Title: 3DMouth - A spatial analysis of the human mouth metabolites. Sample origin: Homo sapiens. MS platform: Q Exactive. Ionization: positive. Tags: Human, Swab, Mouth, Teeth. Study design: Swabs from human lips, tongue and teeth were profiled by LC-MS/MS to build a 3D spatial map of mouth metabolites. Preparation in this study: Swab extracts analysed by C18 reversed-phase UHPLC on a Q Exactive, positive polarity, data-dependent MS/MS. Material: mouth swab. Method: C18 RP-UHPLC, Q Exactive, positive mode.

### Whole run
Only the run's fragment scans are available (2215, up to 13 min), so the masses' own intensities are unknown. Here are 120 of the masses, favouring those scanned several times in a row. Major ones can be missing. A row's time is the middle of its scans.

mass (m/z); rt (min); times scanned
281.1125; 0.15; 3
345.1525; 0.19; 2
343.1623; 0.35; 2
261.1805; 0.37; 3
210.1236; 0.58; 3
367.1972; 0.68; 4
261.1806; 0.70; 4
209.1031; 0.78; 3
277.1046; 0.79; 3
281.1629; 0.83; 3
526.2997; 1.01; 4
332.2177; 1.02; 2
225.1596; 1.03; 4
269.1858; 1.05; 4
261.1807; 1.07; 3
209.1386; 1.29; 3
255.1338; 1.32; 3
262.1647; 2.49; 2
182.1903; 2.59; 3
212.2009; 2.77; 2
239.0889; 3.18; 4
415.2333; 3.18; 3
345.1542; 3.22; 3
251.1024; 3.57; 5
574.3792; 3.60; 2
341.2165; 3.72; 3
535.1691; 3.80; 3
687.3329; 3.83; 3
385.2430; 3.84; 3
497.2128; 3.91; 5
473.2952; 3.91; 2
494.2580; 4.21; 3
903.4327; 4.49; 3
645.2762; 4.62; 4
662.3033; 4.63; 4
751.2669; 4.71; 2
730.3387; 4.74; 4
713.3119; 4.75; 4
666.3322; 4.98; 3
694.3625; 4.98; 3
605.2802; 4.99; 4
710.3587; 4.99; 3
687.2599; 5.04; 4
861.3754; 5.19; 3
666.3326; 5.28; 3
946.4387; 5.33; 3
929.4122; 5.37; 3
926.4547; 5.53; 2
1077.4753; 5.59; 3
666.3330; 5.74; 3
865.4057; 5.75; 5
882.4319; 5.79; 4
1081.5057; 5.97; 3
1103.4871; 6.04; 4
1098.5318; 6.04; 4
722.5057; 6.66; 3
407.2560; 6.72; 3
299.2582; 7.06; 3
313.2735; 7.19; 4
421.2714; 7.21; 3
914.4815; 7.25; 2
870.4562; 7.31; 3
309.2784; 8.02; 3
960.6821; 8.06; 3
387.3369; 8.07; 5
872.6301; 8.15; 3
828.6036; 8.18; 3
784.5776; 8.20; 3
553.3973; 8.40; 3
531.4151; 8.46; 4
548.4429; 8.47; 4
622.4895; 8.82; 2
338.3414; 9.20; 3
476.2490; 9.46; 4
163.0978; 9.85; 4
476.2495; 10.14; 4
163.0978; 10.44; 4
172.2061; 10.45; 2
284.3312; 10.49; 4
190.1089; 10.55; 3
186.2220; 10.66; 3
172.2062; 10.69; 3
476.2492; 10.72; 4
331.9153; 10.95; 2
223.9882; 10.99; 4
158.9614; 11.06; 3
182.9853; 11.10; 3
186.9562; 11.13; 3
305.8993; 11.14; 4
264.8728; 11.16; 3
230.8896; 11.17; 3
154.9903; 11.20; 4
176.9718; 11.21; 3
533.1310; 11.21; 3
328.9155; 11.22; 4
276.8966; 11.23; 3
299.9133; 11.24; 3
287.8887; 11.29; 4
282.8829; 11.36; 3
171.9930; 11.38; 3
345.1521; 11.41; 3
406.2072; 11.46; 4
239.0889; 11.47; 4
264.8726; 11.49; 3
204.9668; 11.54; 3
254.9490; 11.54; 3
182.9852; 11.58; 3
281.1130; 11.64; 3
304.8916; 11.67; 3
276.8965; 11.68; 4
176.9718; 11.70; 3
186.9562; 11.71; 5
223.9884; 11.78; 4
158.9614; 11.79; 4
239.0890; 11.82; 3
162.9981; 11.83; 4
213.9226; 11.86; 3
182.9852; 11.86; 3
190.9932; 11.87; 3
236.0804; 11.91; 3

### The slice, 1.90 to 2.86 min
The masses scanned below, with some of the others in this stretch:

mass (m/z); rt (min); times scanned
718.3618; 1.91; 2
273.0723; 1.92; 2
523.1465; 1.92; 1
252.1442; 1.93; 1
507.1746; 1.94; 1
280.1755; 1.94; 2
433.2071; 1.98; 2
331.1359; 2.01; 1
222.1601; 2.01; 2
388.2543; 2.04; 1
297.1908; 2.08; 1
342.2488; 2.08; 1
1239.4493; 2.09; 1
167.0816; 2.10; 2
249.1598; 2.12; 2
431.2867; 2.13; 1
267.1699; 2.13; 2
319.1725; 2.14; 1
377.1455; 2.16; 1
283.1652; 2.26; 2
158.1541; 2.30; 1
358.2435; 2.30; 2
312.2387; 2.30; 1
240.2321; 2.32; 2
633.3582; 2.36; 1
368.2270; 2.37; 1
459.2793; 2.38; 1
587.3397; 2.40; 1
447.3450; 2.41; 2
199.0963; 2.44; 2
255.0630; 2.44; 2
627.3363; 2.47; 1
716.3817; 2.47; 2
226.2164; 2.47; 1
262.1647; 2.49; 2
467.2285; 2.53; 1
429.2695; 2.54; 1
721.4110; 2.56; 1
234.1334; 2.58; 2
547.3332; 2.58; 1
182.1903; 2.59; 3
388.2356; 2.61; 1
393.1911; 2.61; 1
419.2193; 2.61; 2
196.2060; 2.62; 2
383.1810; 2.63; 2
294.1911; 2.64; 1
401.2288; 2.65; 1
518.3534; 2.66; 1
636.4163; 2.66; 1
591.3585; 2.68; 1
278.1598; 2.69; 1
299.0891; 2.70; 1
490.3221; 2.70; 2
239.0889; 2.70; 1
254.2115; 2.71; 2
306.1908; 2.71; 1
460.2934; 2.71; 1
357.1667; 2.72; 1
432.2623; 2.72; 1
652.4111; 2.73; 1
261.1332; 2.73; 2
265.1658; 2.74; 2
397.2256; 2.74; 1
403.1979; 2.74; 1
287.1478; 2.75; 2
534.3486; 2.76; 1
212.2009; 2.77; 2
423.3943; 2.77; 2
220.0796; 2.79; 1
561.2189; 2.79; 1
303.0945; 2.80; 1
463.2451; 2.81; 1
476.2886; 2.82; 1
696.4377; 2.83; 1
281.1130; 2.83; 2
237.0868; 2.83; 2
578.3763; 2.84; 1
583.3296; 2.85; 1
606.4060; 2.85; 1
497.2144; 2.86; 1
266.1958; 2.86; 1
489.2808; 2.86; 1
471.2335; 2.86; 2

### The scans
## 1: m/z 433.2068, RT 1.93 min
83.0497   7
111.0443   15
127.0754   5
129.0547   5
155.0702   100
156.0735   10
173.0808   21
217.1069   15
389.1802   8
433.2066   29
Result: Tentatively 1,4,7,14,17,20-hexaoxacyclohexacosane-8,13,21,26-tetrone, O=C1CCCCC(=O)OCCOCCOC(=O)CCCCC(=O)OCCOCCO1 (C20H32O10, [M+H]+). Confidence 0.67.
Annotated peaks: 83.0497 = C5H7O+ | 111.0443 = C6H7O2+ | 127.0754 = C7H11O2+ | 129.0547 = C6H9O3+ | 217.1069 = C10H17O5+ | 389.1802 = C18H29O9+ loss of C2H4O | 433.2066 = C20H33O10+ precursor
Ranked candidates for C20H32O10 [M+H]+: 1,4,7,14,17,20-hexaoxacyclohexacosane-8,13,21,26-tetrone, O=C1CCCCC(=O)OCCOCCOC(=O)CCCCC(=O)OCCOCCO1: 0.67 | something else: 0.33

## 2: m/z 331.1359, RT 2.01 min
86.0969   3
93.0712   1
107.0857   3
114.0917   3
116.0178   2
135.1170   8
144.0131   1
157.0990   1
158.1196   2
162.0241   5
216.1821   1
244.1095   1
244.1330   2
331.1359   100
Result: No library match. No confident formula. Small ions: 135.1170 C10H15+, 114.0917 C6H12NO+, 107.0857 C8H11+, 86.0969 C5H12N+. Commonly read as 86.0969 (leucine or isoleucine immonium), though other structures fit.

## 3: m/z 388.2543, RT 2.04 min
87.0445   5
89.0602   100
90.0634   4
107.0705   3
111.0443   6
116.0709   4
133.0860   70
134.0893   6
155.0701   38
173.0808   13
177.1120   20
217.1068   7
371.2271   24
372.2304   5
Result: Tentatively Octaethylene glycol, OCCOCCOCCOCCOCCOCCOCCOCCO (C16H34O9, [M+NH4]+). Confidence 0.54.
Annotated peaks: 87.0445 = C4H7O2+ | 89.0602 = C4H9O2+ | 111.0443 = C6H7O2+ | 133.0860 = C6H13O3+ | 177.1120 = C8H17O4+ | 371.2271 = C16H35O9+ loss of NH3
Ranked candidates for C16H34O9 [M+NH4]+: Octaethylene glycol, OCCOCCOCCOCCOCCOCCOCCOCCO: 0.54 | something else: 0.46

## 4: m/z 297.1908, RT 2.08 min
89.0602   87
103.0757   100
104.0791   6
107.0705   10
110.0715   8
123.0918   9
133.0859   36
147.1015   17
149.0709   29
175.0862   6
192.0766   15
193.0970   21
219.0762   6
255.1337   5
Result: Tentatively hexaethylene glycol monomethyl ether, COCCOCCOCCOCCOCCOCCO or a related isomer (C13H28O7, [M+H]+). Confidence 0.52.
Annotated peaks: 89.0602 = C4H9O2+ | 103.0757 = C5H11O2+ | 107.0705 = C4H11O3+ | 133.0859 = C6H13O3+ | 147.1015 = C7H15O3+
Ranked candidates for C13H28O7 [M+H]+: hexaethylene glycol monomethyl ether, COCCOCCOCCOCCOCCOCCO: 0.44 | something else: 0.56

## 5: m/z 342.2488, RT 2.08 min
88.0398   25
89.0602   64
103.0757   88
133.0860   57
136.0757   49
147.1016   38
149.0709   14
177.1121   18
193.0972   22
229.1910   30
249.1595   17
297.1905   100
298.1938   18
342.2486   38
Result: Best ion formula, uncertain: C15H36NO7+. This scan alone may not settle the call. Confidence 0.80.
Annotated peaks: 89.0602 = C4H9O2+ | 103.0757 = C5H11O2+ | 133.0860 = C6H13O3+ | 147.1016 = C7H15O3+ | 177.1121 = C8H17O4+ | 297.1905 = C13H29O7+ loss of C2H7N | 342.2486 = C15H36NO7+ precursor

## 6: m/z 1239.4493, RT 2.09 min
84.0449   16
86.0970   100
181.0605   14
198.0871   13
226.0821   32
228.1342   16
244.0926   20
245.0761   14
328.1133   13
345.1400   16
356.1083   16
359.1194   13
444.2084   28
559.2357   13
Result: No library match. No confident formula. Small ions: 86.0970 C5H12N+, 84.0449 C4H6NO+. Commonly read as 86.0970 (leucine or isoleucine immonium), 84.0449 (glutamate or glutamine fragment), though other structures fit.

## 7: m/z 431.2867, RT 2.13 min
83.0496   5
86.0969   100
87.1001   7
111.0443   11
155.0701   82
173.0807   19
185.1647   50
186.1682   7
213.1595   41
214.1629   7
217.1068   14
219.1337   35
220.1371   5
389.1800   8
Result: Ion C20H39N4O6+, likely [M+H]+ of C20H38N4O6; structure open. Confidence 0.99. Class: Polypeptides.
Annotated peaks: 83.0496 = C5H7O+ | 86.0969 = C5H12N+ | 111.0443 = C6H7O2+ | 185.1647 = C10H21N2O+ | 213.1595 = C11H21N2O2+ | 217.1068 = C10H17O5+ | 219.1337 = C9H19N2O4+

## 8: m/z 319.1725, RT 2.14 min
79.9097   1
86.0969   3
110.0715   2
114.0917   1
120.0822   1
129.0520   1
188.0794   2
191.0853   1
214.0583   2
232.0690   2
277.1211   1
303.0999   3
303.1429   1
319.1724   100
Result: Appears at about the same time as scan 4, and together they fit one molecule, C13H28O7, as [M+H]+ there and [M+Na]+ here. Going by this scan only: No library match. No confident formula. Small ions: 114.0917 C6H12NO+, 110.0715 C5H8N3+, 86.0969 C5H12N+. Commonly read as 110.0715 (histidine immonium), 86.0969 (leucine or isoleucine immonium), though other structures fit.

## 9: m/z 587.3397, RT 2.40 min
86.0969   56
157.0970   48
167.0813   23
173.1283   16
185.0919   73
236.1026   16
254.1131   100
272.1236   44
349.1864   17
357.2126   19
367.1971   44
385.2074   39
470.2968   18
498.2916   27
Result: Ion C26H47N6O9+, likely [M+H]+ of C26H46N6O9; structure open. Confidence 0.97.
Annotated peaks: 86.0969 = C5H12N+ | 157.0970 = C7H13N2O2+ | 167.0813 = C8H11N2O2+ | 173.1283 = C8H17N2O2+ | 185.0919 = C8H13N2O3+ | 236.1026 = C11H14N3O3+ | 385.2074 = C17H29N4O6+ | 470.2968 = C22H40N5O6+ | 498.2916 = C23H40N5O7+ loss of C3H7NO2

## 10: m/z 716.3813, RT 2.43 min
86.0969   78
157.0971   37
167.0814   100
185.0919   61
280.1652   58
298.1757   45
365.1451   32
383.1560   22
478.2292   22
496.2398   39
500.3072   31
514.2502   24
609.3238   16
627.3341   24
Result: Ion C31H54N7O12+, likely [M+H]+ of C31H53N7O12; structure open. Confidence 0.95.
Annotated peaks: 86.0969 = C5H12N+ | 157.0971 = C7H13N2O2+ | 167.0814 = C8H11N2O2+ | 185.0919 = C8H13N2O3+ | 609.3238 = C28H45N6O9+ | 627.3341 = C28H47N6O10+ loss of C3H7NO2

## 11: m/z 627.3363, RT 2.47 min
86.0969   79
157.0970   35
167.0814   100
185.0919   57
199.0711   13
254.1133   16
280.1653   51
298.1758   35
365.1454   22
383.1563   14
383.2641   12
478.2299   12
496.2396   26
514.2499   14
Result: Composition C28H47N6O10+; not identified further. Confidence 0.94.
Annotated peaks: 86.0969 = C5H12N+ | 157.0970 = C7H13N2O2+ | 167.0814 = C8H11N2O2+ | 185.0919 = C8H13N2O3+ | 199.0711 = C8H11N2O4+ | 254.1133 = C11H16N3O4+ | 280.1653 = C14H22N3O3+ | 383.1563 = C16H23N4O7+ | 478.2299 = C22H32N5O7+ | 496.2396 = C22H34N5O8+ | 514.2499 = C22H36N5O9+

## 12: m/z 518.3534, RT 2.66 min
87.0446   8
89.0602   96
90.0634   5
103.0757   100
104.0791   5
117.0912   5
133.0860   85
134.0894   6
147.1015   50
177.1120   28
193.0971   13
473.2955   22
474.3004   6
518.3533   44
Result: Best ion formula, uncertain: C23H52NO11+. The call may need more than this one scan. Confidence 0.63.
Annotated peaks: 87.0446 = C4H7O2+ | 89.0602 = C4H9O2+ | 103.0757 = C5H11O2+ | 117.0912 = C6H13O2+ | 133.0860 = C6H13O3+ | 147.1015 = C7H15O3+ | 177.1120 = C8H17O4+ | 473.2955 = C21H45O11+ loss of C2H7N | 518.3533 = C23H52NO11+ precursor
Ranked candidates for C23H48O11 [M+NH4]+: CCOCCOCCOCCOCCOCCOCCOCCOCCOCCOCCOC: 0.05 | COCCOCCOCCOCCCOCCOCCOCCOCCOCCOCCOC (in silico): 0.05 | something else: 0.90

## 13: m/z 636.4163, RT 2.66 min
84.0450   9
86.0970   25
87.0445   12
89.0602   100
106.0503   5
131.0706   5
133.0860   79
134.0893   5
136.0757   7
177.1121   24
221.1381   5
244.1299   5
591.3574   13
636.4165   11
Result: Composition C28H62NO14+; not identified further. Confidence 0.95. Class: Organooxygen compounds.
Annotated peaks: 87.0445 = C4H7O2+ | 89.0602 = C4H9O2+ | 131.0706 = C6H11O3+ | 133.0860 = C6H13O3+ | 177.1121 = C8H17O4+ | 221.1381 = C10H21O5+ | 591.3574 = C26H55O14+ loss of C2H7N | 636.4165 = C28H62NO14+ precursor

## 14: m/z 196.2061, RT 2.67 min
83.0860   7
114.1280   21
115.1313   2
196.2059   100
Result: [M+H]+ of C13H25N, probably N,N-Dicyclohexylmethylamine, CN(C1CCCCC1)C1CCCCC1. Confidence 0.88.
Annotated peaks: 83.0860 = C6H11+ (*C1CCCCC1) | 114.1280 = C7H16N+ (*N(C)C1CCCCC1) | 196.2059 = C13H26N+ precursor
Ranked candidates for C13H25N [M+H]+: N,N-Dicyclohexylmethylamine, CN(C1CCCCC1)C1CCCCC1: 0.88 | N-hept-6-enylcyclohexanamine, C=CCCCCCNC1CCCCC1: 0.05 | something else: 0.07

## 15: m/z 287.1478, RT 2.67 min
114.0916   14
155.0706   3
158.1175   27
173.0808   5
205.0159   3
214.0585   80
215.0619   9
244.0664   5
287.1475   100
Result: Best ion formula, uncertain: C13H20N4NaO2+. This ion alone may not settle the call. Confidence 0.74.
Annotated peaks: 114.0916 = C6H12NO+ | 158.1175 = C8H16NO2+ | 214.0585 = C9H9N3NaO2+ loss of C4H11N | 287.1475 = C13H20N4NaO2+ precursor

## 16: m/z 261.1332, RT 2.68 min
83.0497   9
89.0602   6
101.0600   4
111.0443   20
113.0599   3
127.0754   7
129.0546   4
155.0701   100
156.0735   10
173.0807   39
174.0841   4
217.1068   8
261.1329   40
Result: Likely magnesium adduct ion: MgC12H19N3O2+. Confidence 0.65.

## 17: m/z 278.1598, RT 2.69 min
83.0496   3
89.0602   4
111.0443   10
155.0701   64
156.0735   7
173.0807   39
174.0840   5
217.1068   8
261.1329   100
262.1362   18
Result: Tentatively 1,4,7,10-tetraoxacyclohexadecane-11,16-dione, O=C1CCCCC(=O)OCCOCCOCCO1 (C12H20O6, [M+NH4]+). Confidence 0.61.
Annotated peaks: 89.0602 = C4H9O2+ | 111.0443 = C6H7O2+ | 217.1068 = C10H17O5+ loss of C2H7NO | 261.1329 = C12H21O6+ loss of NH3
Ranked candidates for C12H20O6 [M+NH4]+: 1,4,7,10-tetraoxacyclohexadecane-11,16-dione, O=C1CCCCC(=O)OCCOCCOCCO1: 0.61 | something else: 0.39

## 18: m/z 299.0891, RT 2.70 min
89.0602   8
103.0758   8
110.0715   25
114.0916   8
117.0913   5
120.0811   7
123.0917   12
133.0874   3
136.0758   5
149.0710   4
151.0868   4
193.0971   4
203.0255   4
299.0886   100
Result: Appears at about the same time as scan 17, and the two masses fit one molecule, C12H20O6, as [M+NH4]+ there and [M+K]+ here. Going by this scan only: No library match. No confident formula. Small ions: 123.0917 C7H11N2+, 120.0811 C8H10N+, 110.0715 C5H8N3+, 103.0758 C5H11O2+, 89.0602 C4H9O2+. Commonly read as 120.0811 (phenylalanine immonium), 110.0715 (histidine immonium), 89.0602 (polyethylene glycol unit), though other structures fit.

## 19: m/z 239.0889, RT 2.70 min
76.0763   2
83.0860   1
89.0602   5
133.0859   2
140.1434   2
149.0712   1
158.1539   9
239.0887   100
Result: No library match. No confident formula. Small ions: 89.0602 C4H9O2+, 83.0860 C6H11+, 76.0763 C3H10NO+. Commonly read as 89.0602 (polyethylene glycol unit), though other structures fit.

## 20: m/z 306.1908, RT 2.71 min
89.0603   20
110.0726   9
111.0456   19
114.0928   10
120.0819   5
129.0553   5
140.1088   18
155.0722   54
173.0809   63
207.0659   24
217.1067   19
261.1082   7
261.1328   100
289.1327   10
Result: Best ion formula, uncertain: C14H28NO6+. This scan alone may not settle the call. Confidence 0.68.
Annotated peaks: 89.0603 = C4H9O2+ | 129.0553 = C6H9O3+ | 217.1067 = C10H17O5+ loss of C4H11NO | 261.1328 = C12H21O6+ loss of C2H7N

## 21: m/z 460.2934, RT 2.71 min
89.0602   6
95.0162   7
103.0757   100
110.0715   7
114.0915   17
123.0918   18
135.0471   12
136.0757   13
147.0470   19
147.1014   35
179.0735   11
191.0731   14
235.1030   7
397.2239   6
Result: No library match. No confident formula. Small ions: 123.0918 C7H11N2+, 110.0715 C5H8N3+, 103.0757 C5H11O2+, 89.0602 C4H9O2+.

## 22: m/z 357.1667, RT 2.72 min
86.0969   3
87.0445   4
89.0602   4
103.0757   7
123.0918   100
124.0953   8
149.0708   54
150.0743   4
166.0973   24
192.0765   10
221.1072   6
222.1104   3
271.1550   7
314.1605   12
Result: Best ion formula, uncertain: C17H21N6O3+. Confidence 0.53.
Annotated peaks: 103.0757 = C5H11O2+ | 123.0918 = C7H11N2+ | 149.0708 = C8H9N2O+ | 166.0973 = C8H12N3O+ | 192.0765 = C9H10N3O2+ | 221.1072 = C15H13N2+ | 271.1550 = C15H19N4O+ loss of C2H2N2O2 | 314.1605 = C16H20N5O2+ loss of HNCO

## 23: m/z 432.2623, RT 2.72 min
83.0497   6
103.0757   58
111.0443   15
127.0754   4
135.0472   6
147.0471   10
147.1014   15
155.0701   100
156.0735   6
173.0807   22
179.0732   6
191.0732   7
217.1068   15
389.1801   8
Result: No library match. No confident formula. Small ions: 103.0757 C5H11O2+, 83.0497 C5H7O+.

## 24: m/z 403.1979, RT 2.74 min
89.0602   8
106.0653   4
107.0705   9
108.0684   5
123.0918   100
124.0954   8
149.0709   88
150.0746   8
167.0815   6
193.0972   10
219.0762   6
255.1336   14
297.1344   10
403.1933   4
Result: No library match. Formula candidates: C20H27N4O5+, score 0.36. Small ions: 123.0918 C7H11N2+, 107.0705 C4H11O3+, 89.0602 C4H9O2+.

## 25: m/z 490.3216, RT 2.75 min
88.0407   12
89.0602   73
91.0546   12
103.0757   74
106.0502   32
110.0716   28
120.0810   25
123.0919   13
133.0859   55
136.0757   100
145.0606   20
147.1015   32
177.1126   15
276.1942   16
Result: Best ion formula, uncertain: C21H48NO11+. Confidence 0.75.
Annotated peaks: 89.0602 = C4H9O2+ | 91.0546 = C7H7+ | 103.0757 = C5H11O2+ | 133.0859 = C6H13O3+ | 147.1015 = C7H15O3+ | 177.1126 = C8H17O4+

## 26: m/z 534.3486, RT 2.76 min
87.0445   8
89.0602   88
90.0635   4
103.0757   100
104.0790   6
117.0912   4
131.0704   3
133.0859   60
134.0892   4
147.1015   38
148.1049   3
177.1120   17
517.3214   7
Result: [M+NH4]+ of C23H48O12, probably COCCOCCOCCOCCOCCOCCOCCOCCOCCOCCOCCO. Confidence 0.77. Class: Organooxygen compounds.
Annotated peaks: 87.0445 = C4H7O2+ | 89.0602 = C4H9O2+ | 103.0757 = C5H11O2+ (*CCOCCOC) | 117.0912 = C6H13O2+ | 133.0859 = C6H13O3+ | 147.1015 = C7H15O3+ (*CCOCCOCCOC) | 177.1120 = C8H17O4+ | 517.3214 = C23H49O12+ loss of NH3
Ranked candidates for C23H48O12 [M+NH4]+: COCCOCCOCCOCCOCCOCCOCCOCCOCCOCCOCCO: 0.77 | something else: 0.23

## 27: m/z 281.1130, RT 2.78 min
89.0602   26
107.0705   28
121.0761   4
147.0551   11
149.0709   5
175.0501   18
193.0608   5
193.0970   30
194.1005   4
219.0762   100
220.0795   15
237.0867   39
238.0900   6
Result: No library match. Formula candidates: C13H17N2O5+, score 0.85. The first would be C13H16N2O5 as [M+H]+. Assuming C13H17N2O5+: fragment formulas: 237.0867 C11H13N2O4+, 219.0762 C11H11N2O3+, 193.0970 C10H13N2O2+, 193.0608 C9H9N2O3+, 175.0501 C9H7N2O2+, 149.0709 C8H9N2O+, 147.0551 C8H7N2O+, 107.0705 C4H11O3+, 89.0602 C4H9O2+.

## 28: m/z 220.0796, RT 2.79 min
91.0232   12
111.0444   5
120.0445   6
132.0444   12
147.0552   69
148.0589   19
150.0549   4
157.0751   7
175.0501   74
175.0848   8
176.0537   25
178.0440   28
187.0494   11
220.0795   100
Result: Composition C11H11N2O3+; not identified further. What was isolated is the M+1 isotope of that ion. Confidence 0.96.

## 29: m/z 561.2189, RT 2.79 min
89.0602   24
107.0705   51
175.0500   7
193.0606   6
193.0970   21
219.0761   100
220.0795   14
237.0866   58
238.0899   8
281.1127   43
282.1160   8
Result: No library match. No confident formula. Small ions: 107.0705 C4H11O3+, 89.0602 C4H9O2+. Commonly read as 89.0602 (polyethylene glycol unit), though other structures fit.

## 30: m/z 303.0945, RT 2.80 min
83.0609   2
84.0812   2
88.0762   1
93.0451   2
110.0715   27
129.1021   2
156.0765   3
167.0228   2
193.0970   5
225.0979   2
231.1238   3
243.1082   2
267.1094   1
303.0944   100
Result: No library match. No confident formula. Small ions: 156.0765 C6H10N3O2+, 110.0715 C5H8N3+, 93.0451 C5H5N2+, 84.0812 C5H10N+, 83.0609 C4H7N2+. Commonly read as 110.0715 (histidine immonium), though other structures fit.

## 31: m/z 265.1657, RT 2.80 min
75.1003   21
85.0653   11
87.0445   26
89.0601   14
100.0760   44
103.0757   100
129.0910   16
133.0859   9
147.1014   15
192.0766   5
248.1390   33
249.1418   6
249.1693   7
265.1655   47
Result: Best ion formula, uncertain: C13H21N4O2+. This scan alone may not settle the call. Confidence 0.74.
Annotated peaks: 85.0653 = C5H9O+ | 87.0445 = C4H7O2+ | 100.0760 = C5H10NO+ | 103.0757 = C5H11O2+ | 129.0910 = C7H13O2+ | 192.0766 = C9H10N3O2+ loss of C4H11N | 248.1390 = C13H18N3O2+ loss of NH3 | 265.1655 = C13H21N4O2+ precursor

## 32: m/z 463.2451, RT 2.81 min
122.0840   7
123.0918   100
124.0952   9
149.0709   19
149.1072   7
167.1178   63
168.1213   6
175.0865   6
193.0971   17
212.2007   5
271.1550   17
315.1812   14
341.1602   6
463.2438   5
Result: Ion C25H31N6O3+, likely [M+H]+ of C25H30N6O3; structure open. Confidence 0.87.
Annotated peaks: 123.0918 = C7H11N2+ | 149.0709 = C8H9N2O+ | 149.1072 = C9H13N2+ | 167.1178 = C9H15N2O+ | 175.0865 = C10H11N2O+ | 193.0971 = C10H13N2O2+ | 271.1550 = C15H19N4O+ | 315.1812 = C17H23N4O2+ | 341.1602 = C18H21N4O3+ | 463.2438 = C25H31N6O3+ precursor

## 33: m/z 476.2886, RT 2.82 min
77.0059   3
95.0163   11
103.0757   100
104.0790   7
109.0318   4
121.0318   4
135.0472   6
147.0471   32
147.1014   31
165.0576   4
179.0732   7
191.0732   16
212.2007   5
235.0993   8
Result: Best ion formula, uncertain: C20H46NO9S+. Confidence 0.69.
Annotated peaks: 95.0163 = C2H7O2S+ | 103.0757 = C5H11O2+ | 135.0472 = C5H11O2S+ | 147.0471 = C6H11O2S+ | 147.1014 = C7H15O3+ | 212.2007 = C13H26NO+

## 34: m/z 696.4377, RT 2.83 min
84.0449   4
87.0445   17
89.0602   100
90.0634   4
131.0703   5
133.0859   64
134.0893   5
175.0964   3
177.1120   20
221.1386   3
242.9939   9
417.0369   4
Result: [M+NH4]+ of C30H62O16, probably HO-PEG15-OH, OCCOCCOCCOCCOCCOCCOCCOCCOCCOCCOCCOCCOCCOCCOCCO. Confidence 0.88.
Annotated peaks: 87.0445 = C4H7O2+ | 89.0602 = C4H9O2+ (*CCOCCO) | 131.0703 = C6H11O3+ | 133.0859 = C6H13O3+ (*CCOCCOCCO) | 177.1120 = C8H17O4+ (*CCOCCOCCOCCO)
Ranked candidates for C30H62O16 [M+NH4]+: HO-PEG15-OH, OCCOCCOCCOCCOCCOCCOCCOCCOCCOCCOCCOCCOCCOCCOCCO: 0.88 | something else: 0.12

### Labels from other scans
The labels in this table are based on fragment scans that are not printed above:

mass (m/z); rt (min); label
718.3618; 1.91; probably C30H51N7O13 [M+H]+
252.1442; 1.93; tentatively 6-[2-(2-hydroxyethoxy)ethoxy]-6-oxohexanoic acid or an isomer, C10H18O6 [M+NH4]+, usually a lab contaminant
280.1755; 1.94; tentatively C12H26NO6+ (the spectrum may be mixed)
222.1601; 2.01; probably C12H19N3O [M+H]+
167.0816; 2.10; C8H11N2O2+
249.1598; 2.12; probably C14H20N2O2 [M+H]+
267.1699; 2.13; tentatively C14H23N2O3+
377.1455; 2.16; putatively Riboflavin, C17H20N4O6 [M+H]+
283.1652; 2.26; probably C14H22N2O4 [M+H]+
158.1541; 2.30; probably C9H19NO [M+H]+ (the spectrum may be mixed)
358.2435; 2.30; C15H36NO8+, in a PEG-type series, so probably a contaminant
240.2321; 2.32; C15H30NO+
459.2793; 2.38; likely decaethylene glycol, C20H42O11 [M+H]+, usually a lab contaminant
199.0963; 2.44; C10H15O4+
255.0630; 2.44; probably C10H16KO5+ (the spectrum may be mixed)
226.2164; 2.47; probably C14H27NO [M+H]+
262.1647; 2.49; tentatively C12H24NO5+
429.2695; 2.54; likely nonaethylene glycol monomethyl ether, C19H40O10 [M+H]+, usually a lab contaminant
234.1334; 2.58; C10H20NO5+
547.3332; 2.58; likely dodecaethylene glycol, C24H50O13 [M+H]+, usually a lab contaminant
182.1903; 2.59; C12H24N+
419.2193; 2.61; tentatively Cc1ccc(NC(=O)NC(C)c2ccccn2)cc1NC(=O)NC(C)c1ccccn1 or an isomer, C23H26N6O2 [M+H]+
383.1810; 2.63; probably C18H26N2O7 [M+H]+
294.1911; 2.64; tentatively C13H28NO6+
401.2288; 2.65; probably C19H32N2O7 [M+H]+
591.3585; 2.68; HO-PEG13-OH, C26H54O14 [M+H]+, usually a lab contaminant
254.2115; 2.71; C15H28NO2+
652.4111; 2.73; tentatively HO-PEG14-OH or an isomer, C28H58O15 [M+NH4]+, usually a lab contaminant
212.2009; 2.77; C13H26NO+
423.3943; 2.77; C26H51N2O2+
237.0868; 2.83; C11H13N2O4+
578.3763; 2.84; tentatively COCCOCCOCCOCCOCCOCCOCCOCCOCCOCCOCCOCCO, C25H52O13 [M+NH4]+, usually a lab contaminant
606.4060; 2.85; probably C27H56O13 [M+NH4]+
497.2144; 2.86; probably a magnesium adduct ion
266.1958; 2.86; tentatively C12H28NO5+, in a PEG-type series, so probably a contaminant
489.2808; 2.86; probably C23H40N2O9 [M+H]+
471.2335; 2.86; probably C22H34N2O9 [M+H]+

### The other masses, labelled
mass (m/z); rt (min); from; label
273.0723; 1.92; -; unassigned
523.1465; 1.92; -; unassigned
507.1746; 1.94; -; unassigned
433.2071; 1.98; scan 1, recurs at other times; tentatively 1,4,7,14,17,20-hexaoxacyclohexacosane-8,13,21,26-tetrone, C20H32O10 [M+H]+, usually a lab contaminant (perhaps background, or a peak's tail)
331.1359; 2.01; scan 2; unassigned
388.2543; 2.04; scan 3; tentatively Octaethylene glycol, C16H34O9 [M+NH4]+, usually a lab contaminant
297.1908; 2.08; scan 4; tentatively hexaethylene glycol monomethyl ether or an isomer, C13H28O7 [M+H]+, usually a lab contaminant
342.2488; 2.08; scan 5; tentatively C15H36NO7+
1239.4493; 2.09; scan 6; unassigned
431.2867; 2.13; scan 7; probably C20H38N4O6 [M+H]+
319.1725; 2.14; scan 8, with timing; probably [M+Na]+ of the molecule that gives 297.1908 (tentatively hexaethylene glycol monomethyl ether or an isomer), usually a lab contaminant
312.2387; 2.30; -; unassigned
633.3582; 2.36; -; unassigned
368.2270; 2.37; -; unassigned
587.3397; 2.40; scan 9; probably C26H46N6O9 [M+H]+
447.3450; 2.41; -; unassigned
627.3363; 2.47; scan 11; C28H47N6O10+
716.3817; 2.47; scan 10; probably C31H53N7O12 [M+H]+
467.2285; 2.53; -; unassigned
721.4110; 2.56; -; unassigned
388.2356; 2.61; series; probably an ethoxylated polymer, one of a series 44.026 Da apart in neutral mass
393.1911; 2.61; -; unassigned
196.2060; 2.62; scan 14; likely N,N-Dicyclohexylmethylamine, C13H25N [M+H]+, usually a lab contaminant
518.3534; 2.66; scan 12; tentatively C23H52NO11+
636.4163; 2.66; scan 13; C28H62NO14+
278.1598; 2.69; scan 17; tentatively 1,4,7,10-tetraoxacyclohexadecane-11,16-dione, C12H20O6 [M+NH4]+, usually a lab contaminant
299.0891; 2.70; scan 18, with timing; probably [M+K]+ of the molecule that gives 278.1598 (tentatively 1,4,7,10-tetraoxacyclohexadecane-11,16-dione), usually a lab contaminant
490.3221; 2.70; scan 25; tentatively C21H48NO11+, in a PEG-type series, so probably a contaminant
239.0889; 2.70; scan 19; unassigned
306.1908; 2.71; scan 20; tentatively C14H28NO6+
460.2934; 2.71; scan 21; unassigned
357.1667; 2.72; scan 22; tentatively C17H21N6O3+
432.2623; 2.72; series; probably an ethoxylated polymer, one of a series 44.026 Da apart in neutral mass
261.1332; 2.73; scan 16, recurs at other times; probably a magnesium adduct ion (perhaps background, or a peak's tail)
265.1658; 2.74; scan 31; tentatively C13H21N4O2+
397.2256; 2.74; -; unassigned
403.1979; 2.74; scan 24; unassigned
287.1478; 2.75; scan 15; tentatively C13H20N4NaO2+
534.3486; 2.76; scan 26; likely COCCOCCOCCOCCOCCOCCOCCOCCOCCOCCOCCO, C23H48O12 [M+NH4]+, usually a lab contaminant
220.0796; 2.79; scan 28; perhaps an isotope peak of C11H11N2O3+
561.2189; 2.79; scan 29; unassigned
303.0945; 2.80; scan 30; unassigned
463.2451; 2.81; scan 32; probably C25H30N6O3 [M+H]+
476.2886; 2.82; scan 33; tentatively C20H46NO9S+, in a PEG-type series, so probably a contaminant
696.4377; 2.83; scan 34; likely HO-PEG15-OH, C30H62O16 [M+NH4]+, usually a lab contaminant
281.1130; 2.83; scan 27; unassigned
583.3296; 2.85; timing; probably [M+Na]+ of the molecule that gives 578.3763 (tentatively COCCOCCOCCOCCOCCOCCOCCOCCOCCOCCOCCOCCO), usually a lab contaminant

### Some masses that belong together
- At 2.08 min, 2 masses probably come from one molecule, tentatively hexaethylene glycol monomethyl ether or an isomer (C13H28O7), usually a lab contaminant: 297.1908 [M+H]+ and 319.1725 [M+Na]+.
- At 2.69 min, 2 masses probably come from one molecule, tentatively 1,4,7,10-tetraoxacyclohexadecane-11,16-dione (C12H20O6), usually a lab contaminant: 278.1598 [M+NH4]+ and 299.0891 [M+K]+.
- At 2.84 min, 2 masses probably come from one molecule, tentatively COCCOCCOCCOCCOCCOCCOCCOCCOCCOCCOCCOCCO (C25H52O13), usually a lab contaminant: 578.3763 [M+NH4]+ and 583.3296 [M+Na]+.